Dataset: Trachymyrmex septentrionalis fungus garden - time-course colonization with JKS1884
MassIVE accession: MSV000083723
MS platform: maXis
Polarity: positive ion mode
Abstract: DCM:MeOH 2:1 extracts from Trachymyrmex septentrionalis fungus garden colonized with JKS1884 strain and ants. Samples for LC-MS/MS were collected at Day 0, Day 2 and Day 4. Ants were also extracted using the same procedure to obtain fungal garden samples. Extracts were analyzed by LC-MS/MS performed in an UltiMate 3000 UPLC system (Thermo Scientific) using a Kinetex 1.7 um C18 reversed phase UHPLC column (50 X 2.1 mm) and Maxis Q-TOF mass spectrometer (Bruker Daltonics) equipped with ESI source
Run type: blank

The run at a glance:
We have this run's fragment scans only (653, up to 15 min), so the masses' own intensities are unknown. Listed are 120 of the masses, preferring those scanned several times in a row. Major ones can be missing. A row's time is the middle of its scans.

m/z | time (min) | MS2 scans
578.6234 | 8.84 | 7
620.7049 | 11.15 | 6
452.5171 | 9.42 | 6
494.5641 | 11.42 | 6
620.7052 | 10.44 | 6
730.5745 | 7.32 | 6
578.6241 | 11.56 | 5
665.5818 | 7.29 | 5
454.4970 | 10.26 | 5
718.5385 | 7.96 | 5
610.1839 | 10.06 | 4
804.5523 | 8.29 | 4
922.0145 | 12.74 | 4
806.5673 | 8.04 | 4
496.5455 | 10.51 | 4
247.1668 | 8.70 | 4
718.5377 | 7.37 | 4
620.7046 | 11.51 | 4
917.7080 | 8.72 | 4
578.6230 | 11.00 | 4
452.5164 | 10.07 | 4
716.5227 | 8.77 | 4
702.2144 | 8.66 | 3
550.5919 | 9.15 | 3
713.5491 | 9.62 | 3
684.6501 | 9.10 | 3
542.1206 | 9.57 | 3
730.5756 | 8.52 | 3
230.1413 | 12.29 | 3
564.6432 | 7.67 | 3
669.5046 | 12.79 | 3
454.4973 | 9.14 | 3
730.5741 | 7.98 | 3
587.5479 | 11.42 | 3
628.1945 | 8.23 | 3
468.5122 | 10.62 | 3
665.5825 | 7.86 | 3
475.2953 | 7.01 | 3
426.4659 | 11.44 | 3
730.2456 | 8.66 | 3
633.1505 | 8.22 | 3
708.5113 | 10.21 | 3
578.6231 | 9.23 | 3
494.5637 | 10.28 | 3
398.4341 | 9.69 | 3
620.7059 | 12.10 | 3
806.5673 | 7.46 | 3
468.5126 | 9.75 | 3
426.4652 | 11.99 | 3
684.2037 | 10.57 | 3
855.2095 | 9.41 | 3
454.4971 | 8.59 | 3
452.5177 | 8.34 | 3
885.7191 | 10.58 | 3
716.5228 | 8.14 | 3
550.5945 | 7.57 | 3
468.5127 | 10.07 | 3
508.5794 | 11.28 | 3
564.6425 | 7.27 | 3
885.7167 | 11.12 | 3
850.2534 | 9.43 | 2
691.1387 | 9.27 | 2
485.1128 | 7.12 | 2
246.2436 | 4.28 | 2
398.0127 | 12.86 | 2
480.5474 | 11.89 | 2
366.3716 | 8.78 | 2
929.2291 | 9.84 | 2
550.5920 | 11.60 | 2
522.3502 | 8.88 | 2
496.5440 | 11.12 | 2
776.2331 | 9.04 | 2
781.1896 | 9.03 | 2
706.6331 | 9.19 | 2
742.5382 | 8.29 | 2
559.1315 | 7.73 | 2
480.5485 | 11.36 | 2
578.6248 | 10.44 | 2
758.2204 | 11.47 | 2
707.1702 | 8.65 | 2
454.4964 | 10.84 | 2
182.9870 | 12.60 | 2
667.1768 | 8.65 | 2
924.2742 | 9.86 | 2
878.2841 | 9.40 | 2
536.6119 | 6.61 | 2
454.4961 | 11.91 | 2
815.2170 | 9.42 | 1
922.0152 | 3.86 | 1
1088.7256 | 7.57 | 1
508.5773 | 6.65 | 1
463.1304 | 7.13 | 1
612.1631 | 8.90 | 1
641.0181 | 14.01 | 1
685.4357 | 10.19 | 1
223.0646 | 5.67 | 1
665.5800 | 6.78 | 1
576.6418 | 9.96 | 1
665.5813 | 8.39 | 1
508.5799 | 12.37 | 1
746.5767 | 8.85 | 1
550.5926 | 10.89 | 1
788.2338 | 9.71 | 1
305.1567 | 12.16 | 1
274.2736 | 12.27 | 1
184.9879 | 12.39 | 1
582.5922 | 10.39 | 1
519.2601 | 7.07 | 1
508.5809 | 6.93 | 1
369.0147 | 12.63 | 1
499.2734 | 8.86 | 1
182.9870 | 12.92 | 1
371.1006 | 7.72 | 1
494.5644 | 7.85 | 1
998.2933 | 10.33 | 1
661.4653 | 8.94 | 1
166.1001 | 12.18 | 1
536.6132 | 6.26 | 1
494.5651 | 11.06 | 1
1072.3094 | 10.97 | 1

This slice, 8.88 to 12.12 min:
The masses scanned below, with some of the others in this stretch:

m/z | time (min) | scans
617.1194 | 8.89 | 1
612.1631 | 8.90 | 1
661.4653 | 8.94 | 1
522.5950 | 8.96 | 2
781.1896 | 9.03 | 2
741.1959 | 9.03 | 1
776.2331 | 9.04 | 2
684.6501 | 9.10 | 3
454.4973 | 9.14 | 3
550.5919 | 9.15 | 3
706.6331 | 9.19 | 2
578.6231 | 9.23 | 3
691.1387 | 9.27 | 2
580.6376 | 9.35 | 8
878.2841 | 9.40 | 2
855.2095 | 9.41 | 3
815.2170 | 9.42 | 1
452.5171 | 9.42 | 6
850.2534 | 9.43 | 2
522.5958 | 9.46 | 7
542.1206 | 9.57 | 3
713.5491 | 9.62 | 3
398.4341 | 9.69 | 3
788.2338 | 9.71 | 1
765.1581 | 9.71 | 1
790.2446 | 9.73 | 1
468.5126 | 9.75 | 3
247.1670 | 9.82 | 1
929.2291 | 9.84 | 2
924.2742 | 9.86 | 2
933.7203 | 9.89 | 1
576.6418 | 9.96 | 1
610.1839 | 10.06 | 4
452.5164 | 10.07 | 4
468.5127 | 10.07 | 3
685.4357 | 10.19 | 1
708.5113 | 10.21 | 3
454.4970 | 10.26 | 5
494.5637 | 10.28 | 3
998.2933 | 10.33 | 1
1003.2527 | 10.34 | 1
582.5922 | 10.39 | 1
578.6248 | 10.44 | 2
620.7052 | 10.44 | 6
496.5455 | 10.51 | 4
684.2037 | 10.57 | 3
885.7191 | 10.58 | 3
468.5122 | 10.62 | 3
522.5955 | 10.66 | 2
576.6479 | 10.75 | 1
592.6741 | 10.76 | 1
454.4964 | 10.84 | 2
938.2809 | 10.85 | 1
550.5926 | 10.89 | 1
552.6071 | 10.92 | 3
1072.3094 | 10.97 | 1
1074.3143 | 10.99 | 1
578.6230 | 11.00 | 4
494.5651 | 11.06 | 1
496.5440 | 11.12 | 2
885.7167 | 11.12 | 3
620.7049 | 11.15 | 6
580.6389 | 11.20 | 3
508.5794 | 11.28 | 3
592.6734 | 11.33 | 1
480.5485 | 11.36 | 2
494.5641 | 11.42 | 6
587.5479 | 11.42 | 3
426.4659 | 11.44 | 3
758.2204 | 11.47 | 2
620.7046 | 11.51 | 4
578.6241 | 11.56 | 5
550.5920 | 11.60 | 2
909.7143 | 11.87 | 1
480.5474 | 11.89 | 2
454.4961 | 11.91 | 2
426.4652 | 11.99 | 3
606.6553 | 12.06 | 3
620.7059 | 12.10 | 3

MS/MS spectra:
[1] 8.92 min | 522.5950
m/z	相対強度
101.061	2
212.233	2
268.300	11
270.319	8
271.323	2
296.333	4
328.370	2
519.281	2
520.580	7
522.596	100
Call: Assigned ions: 296.333 C20H42N+, 268.300 C18H38N+. Tentative composition C36H76N+.

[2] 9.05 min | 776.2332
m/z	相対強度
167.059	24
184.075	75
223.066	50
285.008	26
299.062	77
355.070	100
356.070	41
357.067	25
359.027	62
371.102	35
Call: Likely siloxane background ion. (p = 0.95)

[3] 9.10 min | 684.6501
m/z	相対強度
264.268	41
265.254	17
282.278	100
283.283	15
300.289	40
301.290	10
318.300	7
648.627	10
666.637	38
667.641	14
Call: Tentative composition C42H86NO5+. This scan alone may not settle the call.

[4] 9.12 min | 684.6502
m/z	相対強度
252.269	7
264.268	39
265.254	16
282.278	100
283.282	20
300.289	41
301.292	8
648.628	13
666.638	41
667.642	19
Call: Tentative composition C42H86NO5+. This scan alone may not settle the call.

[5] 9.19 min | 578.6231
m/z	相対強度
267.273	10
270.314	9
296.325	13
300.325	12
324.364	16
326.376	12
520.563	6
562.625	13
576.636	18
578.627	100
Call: Tentative composition C39H80NO+. This scan alone may not settle the call.

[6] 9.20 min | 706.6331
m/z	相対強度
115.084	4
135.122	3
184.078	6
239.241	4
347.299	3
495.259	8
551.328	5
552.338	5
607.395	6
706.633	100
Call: Composition C42H85NNaO5+; not identified further. Another ion of the same compound would help confirm this.

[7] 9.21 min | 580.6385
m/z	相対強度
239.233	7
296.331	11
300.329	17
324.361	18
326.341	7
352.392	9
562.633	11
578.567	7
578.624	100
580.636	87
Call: Precursor loses H2O to 562.633. Candidate ion formulas, none certain: C39H82NO+, score 0.46.

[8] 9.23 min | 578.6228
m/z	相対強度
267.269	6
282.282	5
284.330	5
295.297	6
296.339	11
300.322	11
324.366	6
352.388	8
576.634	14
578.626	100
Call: Tentative composition C39H80NO+. This scan alone may not settle the call.

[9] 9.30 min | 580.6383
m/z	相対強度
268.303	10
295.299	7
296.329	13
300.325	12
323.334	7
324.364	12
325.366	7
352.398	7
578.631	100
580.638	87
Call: Tentative composition C39H82NO+. This scan alone may not settle the call.

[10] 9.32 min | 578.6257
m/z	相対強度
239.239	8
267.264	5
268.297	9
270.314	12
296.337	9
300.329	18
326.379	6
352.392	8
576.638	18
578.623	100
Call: Tentative composition C39H80NO+. This scan alone may not settle the call.

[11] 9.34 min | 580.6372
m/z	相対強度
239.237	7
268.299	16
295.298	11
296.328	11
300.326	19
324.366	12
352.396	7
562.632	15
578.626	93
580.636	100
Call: Precursor loses H2O to 562.632. Candidate ion formulas, none certain: C39H82NO+, score 0.53. Assuming C39H82NO+: fragment formulas: 562.632 C39H80N+, 352.396 C24H50N+, 324.366 C22H46N+, 300.326 C19H42NO+, 268.299 C18H38N+, 239.237 C16H31O+.

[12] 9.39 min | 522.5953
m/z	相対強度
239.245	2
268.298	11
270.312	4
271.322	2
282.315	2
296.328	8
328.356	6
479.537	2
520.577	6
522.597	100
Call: Tentative composition C36H76N+.

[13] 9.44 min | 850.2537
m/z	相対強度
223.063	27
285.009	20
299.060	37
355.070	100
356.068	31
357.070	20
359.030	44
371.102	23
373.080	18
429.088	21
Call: Likely siloxane background ion. (p = 0.95)

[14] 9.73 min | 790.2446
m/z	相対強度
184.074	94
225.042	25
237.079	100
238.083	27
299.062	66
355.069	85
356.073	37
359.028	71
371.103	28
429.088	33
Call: Likely siloxane background ion. (p = 0.95)

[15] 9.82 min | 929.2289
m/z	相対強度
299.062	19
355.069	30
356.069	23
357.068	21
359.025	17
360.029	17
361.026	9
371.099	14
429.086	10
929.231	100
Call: Likely siloxane background ion. This scan alone may not settle the call. (p = 0.93)

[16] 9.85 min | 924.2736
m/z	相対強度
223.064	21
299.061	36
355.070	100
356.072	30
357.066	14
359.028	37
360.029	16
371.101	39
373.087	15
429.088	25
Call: Likely siloxane background ion. (p = 0.95)

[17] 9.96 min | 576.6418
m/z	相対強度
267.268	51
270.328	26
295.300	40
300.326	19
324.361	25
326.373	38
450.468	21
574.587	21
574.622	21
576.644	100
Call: Tentative composition C40H82N+. Much of the strong signal is not assigned to this ion.

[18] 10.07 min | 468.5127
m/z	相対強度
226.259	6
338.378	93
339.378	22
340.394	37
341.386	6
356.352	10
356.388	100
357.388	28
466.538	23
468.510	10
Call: Peaks explained: 356.388 C23H50NO+, 338.378 C23H48N+. Tentative composition C31H66NO+. (p = 0.52)

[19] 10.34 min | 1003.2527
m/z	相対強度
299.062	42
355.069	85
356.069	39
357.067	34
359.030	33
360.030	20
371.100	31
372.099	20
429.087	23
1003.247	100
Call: Likely siloxane background ion. This scan alone may not settle the call. (p = 0.91)

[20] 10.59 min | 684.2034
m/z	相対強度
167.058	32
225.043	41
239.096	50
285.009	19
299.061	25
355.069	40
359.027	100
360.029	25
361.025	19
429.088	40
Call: Likely siloxane background ion. (p = 0.95)

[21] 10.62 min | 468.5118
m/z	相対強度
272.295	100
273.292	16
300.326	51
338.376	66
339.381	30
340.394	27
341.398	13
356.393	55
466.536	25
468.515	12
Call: Composition C31H66NO+; not identified further. This scan alone may not settle the call.

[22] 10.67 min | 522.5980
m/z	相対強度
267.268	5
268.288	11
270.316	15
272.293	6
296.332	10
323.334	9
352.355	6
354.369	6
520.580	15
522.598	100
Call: Assigned product ions: 296.332 C20H42N+, 270.316 C18H40N+. Tentative composition C36H76N+.

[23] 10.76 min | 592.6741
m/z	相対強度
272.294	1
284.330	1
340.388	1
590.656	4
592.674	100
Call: Composition C41H86N+; not identified further. This scan alone may not settle the call.

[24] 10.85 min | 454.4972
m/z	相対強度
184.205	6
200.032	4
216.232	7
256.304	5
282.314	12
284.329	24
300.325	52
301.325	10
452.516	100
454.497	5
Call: Composition C30H64NO+; not identified further. This scan alone may not settle the call.

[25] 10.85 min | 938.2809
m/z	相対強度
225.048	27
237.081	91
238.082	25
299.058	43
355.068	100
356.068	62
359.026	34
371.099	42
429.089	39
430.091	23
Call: Likely siloxane background ion. (p = 0.95)

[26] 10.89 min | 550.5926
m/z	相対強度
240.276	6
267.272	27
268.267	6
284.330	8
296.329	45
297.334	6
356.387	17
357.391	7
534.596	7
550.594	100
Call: Tentative composition C37H76NO+. This scan alone may not settle the call.

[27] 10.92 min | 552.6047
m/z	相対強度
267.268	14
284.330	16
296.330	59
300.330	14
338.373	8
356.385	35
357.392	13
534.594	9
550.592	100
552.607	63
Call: Composition C37H78NO+; not identified further. This scan alone may not settle the call.

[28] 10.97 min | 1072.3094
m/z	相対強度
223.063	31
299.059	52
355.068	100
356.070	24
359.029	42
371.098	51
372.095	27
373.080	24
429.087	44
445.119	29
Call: Likely siloxane background ion. (p = 0.95)

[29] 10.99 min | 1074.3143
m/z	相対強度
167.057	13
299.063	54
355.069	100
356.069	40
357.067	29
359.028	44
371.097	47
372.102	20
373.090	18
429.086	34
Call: Likely siloxane background ion. (p = 0.95)

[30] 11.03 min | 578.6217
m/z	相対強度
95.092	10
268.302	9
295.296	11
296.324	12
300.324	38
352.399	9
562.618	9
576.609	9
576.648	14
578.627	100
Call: Tentative composition C39H80NO+.

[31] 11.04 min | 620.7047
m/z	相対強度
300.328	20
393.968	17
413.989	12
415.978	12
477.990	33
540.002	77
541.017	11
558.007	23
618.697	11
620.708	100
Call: Likely inorganic or metal-containing ion. This scan alone may not settle the call. (p = 0.75)

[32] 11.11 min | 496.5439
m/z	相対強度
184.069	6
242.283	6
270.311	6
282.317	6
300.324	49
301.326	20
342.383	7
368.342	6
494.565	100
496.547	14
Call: Composition C33H70NO+; not identified further. This scan alone may not settle the call. Much of the strong signal is not assigned to this ion.

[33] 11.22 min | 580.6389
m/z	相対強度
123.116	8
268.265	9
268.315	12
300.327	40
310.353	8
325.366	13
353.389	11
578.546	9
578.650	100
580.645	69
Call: Tentative composition C39H82NO+. This scan alone may not settle the call.

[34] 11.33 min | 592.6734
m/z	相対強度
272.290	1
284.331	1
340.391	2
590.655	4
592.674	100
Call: Composition C41H86N+; not identified further. This scan alone may not settle the call.

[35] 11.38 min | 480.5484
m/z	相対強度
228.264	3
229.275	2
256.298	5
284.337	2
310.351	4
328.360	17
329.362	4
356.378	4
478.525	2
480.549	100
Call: Tentative composition C33H70N+. This scan alone may not settle the call.

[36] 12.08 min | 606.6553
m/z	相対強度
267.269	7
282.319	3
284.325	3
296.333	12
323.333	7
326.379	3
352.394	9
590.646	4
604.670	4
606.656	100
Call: Candidate ion formulas, none certain: C41H84NO+, score 0.79. The first would be C41H83NO as [M+H]+. Assuming C41H84NO+: fragment formulas: 352.394 C24H50N+, 296.333 C20H42N+.

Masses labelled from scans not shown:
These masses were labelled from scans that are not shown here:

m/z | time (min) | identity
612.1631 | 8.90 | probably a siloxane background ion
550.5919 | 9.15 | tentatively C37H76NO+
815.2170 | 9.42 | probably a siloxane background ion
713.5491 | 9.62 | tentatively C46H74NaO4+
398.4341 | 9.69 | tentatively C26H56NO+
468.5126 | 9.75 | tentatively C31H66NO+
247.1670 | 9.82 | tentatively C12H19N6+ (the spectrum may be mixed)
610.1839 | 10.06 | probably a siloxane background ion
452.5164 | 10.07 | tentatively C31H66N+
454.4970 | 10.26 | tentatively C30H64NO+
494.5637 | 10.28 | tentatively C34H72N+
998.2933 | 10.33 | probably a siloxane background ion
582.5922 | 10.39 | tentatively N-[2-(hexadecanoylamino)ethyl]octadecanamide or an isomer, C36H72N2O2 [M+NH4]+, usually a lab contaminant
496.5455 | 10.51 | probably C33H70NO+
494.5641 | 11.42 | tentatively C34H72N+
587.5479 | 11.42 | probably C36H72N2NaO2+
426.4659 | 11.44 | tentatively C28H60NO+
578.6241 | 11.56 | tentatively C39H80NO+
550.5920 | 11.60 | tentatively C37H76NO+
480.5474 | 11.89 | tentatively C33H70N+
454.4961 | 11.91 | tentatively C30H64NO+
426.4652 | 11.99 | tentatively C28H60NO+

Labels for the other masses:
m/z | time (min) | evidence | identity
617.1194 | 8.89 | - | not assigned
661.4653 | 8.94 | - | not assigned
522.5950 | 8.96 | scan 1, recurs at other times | tentatively C36H76N+ (perhaps background, or a peak's tail)
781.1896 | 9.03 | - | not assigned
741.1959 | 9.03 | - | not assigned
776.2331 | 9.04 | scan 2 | probably a siloxane background ion
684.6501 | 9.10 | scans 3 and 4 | tentatively C42H86NO5+
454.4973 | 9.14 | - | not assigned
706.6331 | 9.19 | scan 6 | probably C42H85NNaO5+
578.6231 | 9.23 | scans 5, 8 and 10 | tentatively C39H80NO+
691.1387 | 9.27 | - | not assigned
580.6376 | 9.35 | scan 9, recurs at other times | tentatively C39H82NO+ (perhaps background, or a peak's tail)
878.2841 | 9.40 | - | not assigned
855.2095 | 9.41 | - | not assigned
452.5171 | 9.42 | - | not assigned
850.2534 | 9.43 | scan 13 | probably a siloxane background ion
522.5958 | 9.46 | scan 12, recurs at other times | tentatively C36H76N+ (perhaps background, or a peak's tail)
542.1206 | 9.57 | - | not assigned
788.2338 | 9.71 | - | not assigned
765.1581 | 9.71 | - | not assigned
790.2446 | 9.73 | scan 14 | probably a siloxane background ion
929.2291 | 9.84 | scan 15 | probably a siloxane background ion
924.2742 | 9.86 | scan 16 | probably a siloxane background ion
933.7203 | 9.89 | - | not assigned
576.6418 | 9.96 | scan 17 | tentatively C40H82N+ (the spectrum may be mixed)
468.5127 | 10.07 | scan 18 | tentatively C31H66NO+
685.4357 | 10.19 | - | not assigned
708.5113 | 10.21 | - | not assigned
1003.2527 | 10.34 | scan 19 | probably a siloxane background ion
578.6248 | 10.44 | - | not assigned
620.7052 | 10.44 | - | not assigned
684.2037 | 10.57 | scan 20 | probably a siloxane background ion
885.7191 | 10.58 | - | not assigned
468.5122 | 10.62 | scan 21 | probably C31H66NO+
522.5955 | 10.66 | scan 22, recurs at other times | tentatively C36H76N+ (perhaps background, or a peak's tail)
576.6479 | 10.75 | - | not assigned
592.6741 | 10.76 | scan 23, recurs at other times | probably C41H86N+ (perhaps background, or a peak's tail)
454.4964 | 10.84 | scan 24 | probably C30H64NO+
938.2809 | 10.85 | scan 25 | probably a siloxane background ion
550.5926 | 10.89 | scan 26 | tentatively C37H76NO+
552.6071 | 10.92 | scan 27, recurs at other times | probably C37H78NO+ (perhaps background, or a peak's tail)
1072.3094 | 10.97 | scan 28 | probably a siloxane background ion
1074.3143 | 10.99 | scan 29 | probably a siloxane background ion
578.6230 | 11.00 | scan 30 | tentatively C39H80NO+
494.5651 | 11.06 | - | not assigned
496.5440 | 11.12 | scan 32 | probably C33H70NO+ (the spectrum may be mixed)
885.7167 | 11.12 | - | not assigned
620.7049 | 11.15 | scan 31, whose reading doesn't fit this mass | not assigned
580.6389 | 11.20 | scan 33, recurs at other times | tentatively C39H82NO+ (perhaps background, or a peak's tail)
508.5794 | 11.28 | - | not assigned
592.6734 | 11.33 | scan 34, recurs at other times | probably C41H86N+ (perhaps background, or a peak's tail)
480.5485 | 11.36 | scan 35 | tentatively C33H70N+
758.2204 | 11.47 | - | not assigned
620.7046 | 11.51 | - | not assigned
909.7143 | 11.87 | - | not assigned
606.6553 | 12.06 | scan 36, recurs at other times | not assigned (perhaps background, or a peak's tail)
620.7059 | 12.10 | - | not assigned